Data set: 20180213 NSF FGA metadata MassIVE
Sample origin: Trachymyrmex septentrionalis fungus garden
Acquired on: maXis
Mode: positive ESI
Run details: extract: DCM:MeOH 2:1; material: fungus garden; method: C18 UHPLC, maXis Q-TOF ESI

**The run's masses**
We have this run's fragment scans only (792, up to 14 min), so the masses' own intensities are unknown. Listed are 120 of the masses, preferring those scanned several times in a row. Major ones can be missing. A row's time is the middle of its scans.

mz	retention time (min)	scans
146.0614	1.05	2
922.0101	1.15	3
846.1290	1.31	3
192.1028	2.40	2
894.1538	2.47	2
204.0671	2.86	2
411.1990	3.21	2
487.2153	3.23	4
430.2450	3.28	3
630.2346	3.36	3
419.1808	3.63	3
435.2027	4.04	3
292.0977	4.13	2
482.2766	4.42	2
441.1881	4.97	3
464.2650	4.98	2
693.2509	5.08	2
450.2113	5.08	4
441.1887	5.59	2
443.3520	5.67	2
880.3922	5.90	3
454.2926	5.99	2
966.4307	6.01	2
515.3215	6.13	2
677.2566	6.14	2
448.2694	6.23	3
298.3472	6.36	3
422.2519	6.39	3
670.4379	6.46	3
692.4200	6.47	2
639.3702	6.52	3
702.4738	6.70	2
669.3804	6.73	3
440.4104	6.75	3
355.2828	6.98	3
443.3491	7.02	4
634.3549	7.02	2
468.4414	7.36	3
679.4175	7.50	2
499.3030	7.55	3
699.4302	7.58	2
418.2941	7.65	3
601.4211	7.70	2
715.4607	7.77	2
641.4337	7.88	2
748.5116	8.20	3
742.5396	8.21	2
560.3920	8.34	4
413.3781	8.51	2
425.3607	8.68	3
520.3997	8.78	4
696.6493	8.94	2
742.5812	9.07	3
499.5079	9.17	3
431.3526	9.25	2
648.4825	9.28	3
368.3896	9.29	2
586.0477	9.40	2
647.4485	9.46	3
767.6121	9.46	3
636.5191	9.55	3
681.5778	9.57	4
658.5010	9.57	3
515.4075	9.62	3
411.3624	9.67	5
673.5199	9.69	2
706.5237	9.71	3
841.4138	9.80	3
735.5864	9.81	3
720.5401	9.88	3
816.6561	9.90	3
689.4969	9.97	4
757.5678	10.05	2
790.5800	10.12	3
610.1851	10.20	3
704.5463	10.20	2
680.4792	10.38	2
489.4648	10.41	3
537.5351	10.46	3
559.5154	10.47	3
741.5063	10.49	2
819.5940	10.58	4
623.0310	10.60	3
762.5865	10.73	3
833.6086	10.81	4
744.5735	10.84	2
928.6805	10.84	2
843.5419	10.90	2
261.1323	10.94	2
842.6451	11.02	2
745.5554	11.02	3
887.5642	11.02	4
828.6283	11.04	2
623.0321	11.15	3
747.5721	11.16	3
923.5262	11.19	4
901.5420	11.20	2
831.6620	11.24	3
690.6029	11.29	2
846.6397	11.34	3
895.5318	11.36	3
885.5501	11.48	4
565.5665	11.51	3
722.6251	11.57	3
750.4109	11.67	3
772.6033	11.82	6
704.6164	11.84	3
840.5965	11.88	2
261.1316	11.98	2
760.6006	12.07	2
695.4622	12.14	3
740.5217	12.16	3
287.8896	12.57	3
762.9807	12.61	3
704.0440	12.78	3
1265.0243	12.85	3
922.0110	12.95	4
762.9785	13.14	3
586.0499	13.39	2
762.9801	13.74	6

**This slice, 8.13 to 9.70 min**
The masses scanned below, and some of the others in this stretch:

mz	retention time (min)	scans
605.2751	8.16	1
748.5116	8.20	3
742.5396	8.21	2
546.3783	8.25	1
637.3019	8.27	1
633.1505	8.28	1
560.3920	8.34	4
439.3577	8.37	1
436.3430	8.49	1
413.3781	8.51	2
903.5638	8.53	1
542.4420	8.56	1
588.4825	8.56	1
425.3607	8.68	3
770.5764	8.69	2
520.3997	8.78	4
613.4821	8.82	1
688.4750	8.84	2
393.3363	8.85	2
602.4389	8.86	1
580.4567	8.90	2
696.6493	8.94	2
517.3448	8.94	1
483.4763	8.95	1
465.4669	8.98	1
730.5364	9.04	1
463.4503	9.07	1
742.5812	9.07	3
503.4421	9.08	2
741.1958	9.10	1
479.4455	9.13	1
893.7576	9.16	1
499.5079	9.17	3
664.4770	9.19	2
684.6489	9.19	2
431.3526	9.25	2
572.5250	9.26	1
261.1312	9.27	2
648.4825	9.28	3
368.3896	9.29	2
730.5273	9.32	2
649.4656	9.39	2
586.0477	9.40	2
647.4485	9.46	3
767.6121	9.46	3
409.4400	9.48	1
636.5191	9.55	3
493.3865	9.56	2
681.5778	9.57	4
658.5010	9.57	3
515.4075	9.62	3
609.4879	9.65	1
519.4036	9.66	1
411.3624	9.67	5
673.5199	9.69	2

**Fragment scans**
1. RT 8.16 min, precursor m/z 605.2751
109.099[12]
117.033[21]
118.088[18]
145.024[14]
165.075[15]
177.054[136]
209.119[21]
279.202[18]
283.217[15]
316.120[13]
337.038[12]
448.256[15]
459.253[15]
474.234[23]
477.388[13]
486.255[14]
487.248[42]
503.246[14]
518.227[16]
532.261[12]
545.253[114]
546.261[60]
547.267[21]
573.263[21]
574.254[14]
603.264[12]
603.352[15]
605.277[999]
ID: Tentative composition C36H37N4O5+. (p = 0.54).
Fragment ions:
  605.277: precursor
  545.253: C34H33N4O3+ loss of C2H4O2
  532.261: C34H34N3O3+ loss of C2H3NO2
  503.246: C32H31N4O2+
  486.255: C33H32N3O+
  474.234: C28H32N3O4+
  283.217: C19H27N2+
  177.054: C10H9O3+
  165.075: C6H13O5+
  145.024: C4H5N2O4+
  117.033: C8H5O+

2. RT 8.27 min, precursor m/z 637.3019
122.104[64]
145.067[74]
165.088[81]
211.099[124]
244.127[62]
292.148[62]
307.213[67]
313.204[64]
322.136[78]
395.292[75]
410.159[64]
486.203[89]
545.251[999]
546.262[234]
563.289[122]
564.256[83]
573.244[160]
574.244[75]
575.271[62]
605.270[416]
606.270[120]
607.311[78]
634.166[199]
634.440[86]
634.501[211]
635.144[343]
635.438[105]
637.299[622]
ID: Tentative composition C37H41N4O6+. (p = 0.54).
Ranked candidates for C37H40N4O6 [M+H]+:
  C=Cc1c2[nH]c(c1C)C=C1NC(=C3c4[nH]c(c(C)c4C(=O)C3C(=O)OC)C=c3[nH]c(c(C=O)c3CC)=C2)C(CCC(=O)OCC)C1C: 0.15
  C=Cc1c(C)c2cc3[nH]c(cc4nc(c(CC(=O)OC)c5nc(cc1[nH]2)C(C)=C5C(=O)OC)C(CCC(=O)OC)C4C)c(C)c3C=C: 0.10
  C=Cc1c(C)c2cc3nc(c(CC(=O)OC)c4nc(cc5[nH]c(cc1[nH]2)c(C)c5CC)C(C)=C4C(=O)OC)C(=CCC(=O)OC)C3C: 0.10
  something else: 0.65
Fragment ions:
  637.299: precursor
  605.270: C36H37N4O5+ loss of CH4O
  573.244: C35H33N4O4+
  410.159: C23H24NO6+
  322.136: C15H20N3O5+
  313.204: C18H25N4O+
  292.148: C11H22N3O6+
  244.127: C10H18N3O4+

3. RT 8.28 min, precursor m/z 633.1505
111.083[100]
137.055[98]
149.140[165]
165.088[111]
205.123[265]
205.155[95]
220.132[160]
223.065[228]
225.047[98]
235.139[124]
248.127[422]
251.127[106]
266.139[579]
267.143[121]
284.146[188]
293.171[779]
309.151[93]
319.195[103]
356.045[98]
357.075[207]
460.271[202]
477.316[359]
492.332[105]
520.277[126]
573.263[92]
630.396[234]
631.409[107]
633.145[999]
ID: By mass alone: 149.140 C5H17N4O+. No formula scored well. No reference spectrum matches.

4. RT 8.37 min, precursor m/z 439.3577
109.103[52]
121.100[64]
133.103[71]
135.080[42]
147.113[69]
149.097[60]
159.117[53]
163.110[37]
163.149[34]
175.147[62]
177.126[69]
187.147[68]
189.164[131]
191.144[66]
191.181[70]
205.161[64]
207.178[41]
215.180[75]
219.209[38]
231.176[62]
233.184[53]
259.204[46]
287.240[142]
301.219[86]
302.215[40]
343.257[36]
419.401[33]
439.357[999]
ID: Tentative composition C30H47O2+.

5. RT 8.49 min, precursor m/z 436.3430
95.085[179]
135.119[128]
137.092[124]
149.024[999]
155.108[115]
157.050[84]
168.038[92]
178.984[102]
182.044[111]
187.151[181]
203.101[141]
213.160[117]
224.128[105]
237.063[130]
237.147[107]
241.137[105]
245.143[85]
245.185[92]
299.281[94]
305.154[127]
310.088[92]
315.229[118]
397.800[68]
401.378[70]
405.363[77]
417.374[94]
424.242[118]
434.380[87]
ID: Tentative composition C26H46NO4+.

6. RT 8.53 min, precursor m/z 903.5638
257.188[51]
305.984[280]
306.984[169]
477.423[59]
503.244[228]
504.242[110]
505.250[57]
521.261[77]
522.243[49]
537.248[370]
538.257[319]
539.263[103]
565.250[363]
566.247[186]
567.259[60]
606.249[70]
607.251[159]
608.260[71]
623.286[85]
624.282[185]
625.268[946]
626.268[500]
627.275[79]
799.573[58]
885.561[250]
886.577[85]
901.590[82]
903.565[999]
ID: Tentative composition C55H75N4O7+. The call may need more than this one scan. (p = 0.65).
Ranked candidates for C55H74N4O7 [M+H]+:
  C=Cc1c(C)c2cc3nc(c4c5nc(cc6[nH]c(cc1[nH]2)c(C)c6CC)C(C)=C5C(=O)OC4(O)C(=O)OC)C(CCC(=O)OCC=C(C)CCCC(C)CCCC(C)CCCC(C)C)C3C: 0.10
  something else: 0.90
Fragment ions:
  903.565: precursor
  625.268: C35H37N4O7+
  623.286: C36H39N4O6+
  608.260: C37H38NO7+
  607.251: C35H35N4O6+
  606.249: C37H36NO7+
  567.259: C33H35N4O5+
  537.248: C32H33N4O4+
  522.243: C30H36NO7+
  521.261: C30H37N2O6+

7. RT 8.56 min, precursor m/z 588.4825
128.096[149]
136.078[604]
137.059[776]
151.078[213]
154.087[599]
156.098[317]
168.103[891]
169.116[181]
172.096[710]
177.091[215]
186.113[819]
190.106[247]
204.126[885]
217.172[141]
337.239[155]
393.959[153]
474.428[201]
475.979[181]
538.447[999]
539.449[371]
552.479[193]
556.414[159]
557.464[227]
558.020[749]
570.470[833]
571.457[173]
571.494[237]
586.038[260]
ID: Composition C33H66NO7+; not identified further. A better scan would help confirm this.

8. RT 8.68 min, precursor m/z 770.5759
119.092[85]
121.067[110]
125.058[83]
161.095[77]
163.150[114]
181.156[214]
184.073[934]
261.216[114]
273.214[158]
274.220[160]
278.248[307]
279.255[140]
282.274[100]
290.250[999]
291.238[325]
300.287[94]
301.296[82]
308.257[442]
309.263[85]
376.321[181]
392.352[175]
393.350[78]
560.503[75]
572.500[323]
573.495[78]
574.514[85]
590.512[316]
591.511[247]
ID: Precursor loses C6H12O6 to 590.512. No formula scored well. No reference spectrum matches.

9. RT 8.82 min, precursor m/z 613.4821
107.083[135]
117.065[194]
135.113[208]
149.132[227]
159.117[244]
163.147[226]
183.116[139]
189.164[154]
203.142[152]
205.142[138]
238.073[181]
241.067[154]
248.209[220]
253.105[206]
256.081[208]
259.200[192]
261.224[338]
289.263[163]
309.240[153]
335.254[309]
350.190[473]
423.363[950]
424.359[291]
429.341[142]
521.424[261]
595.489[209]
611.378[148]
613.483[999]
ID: Tentative composition C39H65O5+. A better scan would help confirm this.

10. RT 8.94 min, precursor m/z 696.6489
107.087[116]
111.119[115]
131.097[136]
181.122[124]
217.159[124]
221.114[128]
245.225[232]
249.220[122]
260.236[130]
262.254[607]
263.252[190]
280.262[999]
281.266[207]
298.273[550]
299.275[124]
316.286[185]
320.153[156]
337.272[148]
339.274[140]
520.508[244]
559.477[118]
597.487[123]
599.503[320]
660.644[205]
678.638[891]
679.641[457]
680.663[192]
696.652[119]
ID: Likely formula C43H85NO5 ([M+H]+, ion C43H86NO5+). (p = 0.94). Likely class: Sphingolipids.
Fragment ions:
  696.652: precursor
  678.638: C43H84NO4+ loss of H2O
  520.508: C34H66NO2+
  337.272: C21H37O3+
  316.286: C18H38NO3+
  298.273: C18H36NO2+
  280.262: C18H34NO+
  262.254: C18H32N+
  260.236: C18H30N+
  249.220: C17H29O+
  245.225: C18H29+
  217.159: C15H21O+
  181.122: C11H17O2+

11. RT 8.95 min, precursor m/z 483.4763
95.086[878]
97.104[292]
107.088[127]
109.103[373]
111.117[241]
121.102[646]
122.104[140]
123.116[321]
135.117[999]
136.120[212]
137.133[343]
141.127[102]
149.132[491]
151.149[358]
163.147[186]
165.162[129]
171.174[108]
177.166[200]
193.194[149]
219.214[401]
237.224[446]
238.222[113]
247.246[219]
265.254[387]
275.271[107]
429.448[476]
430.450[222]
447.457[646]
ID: Precursor loses 2 H2O to 447.457. Tentative formulas, best first: C31H63O3+, score 0.69. If right, neutral C31H62O3, [M+H]+. If C31H63O3+: fragment formulas: 447.457 C31H59O+, 265.254 C18H33O+, 193.194 C14H25+, 171.174 C11H23O+, 165.162 C12H21+, 163.147 C12H19+, 151.149 C11H19+, 149.132 C11H17+, 141.127 C9H17O+, 137.133 C10H17+, 135.117 C10H15+, 123.116 C9H15+, 121.102 C9H13+, 111.117 C8H15+, 95.086 C7H11+. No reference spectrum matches.

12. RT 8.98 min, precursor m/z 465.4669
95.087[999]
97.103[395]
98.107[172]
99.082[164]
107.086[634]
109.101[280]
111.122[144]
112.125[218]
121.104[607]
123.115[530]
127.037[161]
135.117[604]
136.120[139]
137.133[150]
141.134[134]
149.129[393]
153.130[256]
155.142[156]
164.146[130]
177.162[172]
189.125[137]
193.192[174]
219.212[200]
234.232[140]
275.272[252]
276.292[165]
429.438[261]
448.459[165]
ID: By mass alone: 137.133 C10H17+, 135.117 C10H15+, 107.086 C8H11+, 99.082 C6H11O+, 95.087 C7H11+. No formula scored well. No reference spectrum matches.

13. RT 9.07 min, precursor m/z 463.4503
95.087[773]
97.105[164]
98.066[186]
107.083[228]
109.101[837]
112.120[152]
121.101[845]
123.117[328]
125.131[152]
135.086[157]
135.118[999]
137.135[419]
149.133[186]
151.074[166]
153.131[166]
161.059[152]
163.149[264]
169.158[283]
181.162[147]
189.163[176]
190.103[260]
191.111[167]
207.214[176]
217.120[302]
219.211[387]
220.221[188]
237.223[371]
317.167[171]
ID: By mass alone: 149.133 C11H17+, 125.131 C9H17+, 123.117 C9H15+, 121.101 C9H13+, 109.101 C8H13+. No formula scored well. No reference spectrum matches.

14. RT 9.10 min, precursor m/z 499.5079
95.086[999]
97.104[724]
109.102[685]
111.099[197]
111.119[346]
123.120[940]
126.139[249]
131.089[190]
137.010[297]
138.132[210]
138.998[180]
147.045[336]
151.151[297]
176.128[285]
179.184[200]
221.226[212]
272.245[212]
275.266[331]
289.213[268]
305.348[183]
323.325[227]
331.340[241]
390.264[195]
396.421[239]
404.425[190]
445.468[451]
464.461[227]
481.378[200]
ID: By mass alone: 109.102 C8H13+, 95.086 C7H11+. No formula scored well. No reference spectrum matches.

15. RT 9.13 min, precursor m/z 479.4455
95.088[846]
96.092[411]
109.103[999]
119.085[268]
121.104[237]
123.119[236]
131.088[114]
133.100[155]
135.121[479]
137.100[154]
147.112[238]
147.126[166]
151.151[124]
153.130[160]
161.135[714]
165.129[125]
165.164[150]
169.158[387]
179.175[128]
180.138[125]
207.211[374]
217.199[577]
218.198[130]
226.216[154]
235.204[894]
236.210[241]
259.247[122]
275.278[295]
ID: By mass alone: 165.164 C12H21+, 119.085 C9H11+. No formula scored well. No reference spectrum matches.

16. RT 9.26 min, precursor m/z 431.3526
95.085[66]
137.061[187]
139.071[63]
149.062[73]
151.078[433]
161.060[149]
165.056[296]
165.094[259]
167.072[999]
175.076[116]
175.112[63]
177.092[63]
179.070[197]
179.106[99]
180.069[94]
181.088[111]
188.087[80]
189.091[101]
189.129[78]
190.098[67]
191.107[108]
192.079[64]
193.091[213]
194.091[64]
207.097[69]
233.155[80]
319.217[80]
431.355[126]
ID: Tentative composition C28H47O3+. A better scan would help confirm this.

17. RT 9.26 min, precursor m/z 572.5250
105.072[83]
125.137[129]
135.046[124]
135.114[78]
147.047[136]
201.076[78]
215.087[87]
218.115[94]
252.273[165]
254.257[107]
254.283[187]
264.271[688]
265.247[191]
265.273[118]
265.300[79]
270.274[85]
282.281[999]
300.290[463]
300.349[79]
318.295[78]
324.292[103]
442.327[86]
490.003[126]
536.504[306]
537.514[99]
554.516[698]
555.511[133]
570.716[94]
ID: Composition C34H70NO5+; not identified further. (p = 0.94).
Fragment ions:
  554.516: C34H68NO4+ loss of H2O
  536.504: C34H66NO3+ loss of 2 H2O
  300.290: C18H38NO2+
  282.281: C18H36NO+
  254.283: C17H36N+

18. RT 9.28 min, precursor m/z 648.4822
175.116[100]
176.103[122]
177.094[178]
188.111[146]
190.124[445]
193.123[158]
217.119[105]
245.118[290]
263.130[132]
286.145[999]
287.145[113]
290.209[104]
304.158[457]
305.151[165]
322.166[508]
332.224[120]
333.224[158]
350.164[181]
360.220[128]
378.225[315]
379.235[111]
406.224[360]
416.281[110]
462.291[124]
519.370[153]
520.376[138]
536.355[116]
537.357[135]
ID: Tentative formulas, best first: C35H70NO7S+, score 0.14. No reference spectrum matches.

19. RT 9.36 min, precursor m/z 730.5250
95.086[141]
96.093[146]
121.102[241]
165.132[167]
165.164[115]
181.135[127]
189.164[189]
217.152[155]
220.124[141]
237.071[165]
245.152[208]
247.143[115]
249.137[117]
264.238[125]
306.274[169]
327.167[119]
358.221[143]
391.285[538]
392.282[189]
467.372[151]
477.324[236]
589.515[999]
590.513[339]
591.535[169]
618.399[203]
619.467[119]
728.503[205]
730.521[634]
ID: By mass alone: 165.164 C12H21+, 121.102 C9H13+, 95.086 C7H11+. No formula scored well. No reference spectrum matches.

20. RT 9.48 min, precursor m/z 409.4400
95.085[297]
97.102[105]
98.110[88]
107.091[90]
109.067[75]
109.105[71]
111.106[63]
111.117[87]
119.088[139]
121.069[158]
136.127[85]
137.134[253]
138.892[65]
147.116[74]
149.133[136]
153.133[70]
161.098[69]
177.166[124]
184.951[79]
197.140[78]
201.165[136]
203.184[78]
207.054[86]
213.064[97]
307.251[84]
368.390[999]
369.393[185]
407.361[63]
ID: By mass alone: 149.133 C11H17+, 147.116 C11H15+, 111.117 C8H15+. No formula scored well. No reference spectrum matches.

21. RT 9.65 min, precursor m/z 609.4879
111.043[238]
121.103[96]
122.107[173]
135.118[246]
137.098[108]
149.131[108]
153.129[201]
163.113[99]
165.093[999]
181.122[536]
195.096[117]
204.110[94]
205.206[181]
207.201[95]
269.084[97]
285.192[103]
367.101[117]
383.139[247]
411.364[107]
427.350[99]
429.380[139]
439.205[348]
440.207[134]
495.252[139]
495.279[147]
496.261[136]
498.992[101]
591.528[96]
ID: By mass alone: 135.118 C10H15+. No formula scored well. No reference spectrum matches.

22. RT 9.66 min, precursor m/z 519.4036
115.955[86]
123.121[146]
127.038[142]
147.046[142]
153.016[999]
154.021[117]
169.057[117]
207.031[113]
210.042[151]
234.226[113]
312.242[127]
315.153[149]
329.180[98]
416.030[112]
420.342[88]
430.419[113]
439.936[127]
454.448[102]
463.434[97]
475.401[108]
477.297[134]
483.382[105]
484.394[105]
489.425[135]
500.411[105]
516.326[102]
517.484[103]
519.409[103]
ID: Tentative composition C32H55O5+. Some main peaks are unassigned, so the spectrum may be mixed.

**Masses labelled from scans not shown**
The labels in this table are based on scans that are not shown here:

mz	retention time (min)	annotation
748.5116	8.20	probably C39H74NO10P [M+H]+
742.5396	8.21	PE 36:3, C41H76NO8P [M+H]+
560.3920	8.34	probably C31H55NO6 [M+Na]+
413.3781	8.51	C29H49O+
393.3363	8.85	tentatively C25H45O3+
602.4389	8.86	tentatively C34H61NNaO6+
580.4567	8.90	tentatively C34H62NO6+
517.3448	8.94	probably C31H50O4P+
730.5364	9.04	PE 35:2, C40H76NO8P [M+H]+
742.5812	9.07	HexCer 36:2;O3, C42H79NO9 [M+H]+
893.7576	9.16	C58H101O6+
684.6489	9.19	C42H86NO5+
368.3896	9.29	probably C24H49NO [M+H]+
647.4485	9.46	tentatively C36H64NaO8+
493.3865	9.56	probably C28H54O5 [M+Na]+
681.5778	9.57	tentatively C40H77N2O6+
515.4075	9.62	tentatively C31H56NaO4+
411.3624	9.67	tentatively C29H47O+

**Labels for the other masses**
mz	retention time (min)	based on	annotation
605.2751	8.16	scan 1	tentatively C36H37N4O5+
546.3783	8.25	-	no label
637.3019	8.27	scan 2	tentatively C37H41N4O6+
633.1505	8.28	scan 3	no label
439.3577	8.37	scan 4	tentatively C30H47O2+
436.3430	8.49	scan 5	tentatively C26H46NO4+
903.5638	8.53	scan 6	tentatively C55H75N4O7+
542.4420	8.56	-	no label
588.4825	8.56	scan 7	probably C33H66NO7+
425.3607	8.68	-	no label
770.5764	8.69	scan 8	no label
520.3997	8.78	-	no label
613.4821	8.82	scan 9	tentatively C39H65O5+
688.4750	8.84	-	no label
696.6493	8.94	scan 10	probably C43H85NO5 [M+H]+
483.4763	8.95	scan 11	no label
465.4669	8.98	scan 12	no label
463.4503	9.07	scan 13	no label
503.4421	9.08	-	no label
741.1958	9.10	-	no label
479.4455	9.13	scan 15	no label
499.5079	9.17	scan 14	no label
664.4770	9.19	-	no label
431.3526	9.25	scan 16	tentatively C28H47O3+
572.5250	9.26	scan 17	C34H70NO5+
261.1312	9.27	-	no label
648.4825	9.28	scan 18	no label
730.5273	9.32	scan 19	no label
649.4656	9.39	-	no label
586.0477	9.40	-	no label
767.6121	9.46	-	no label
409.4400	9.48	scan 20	no label
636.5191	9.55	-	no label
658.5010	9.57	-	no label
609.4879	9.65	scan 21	no label
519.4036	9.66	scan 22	tentatively C32H55O5+ (the spectrum may be mixed)
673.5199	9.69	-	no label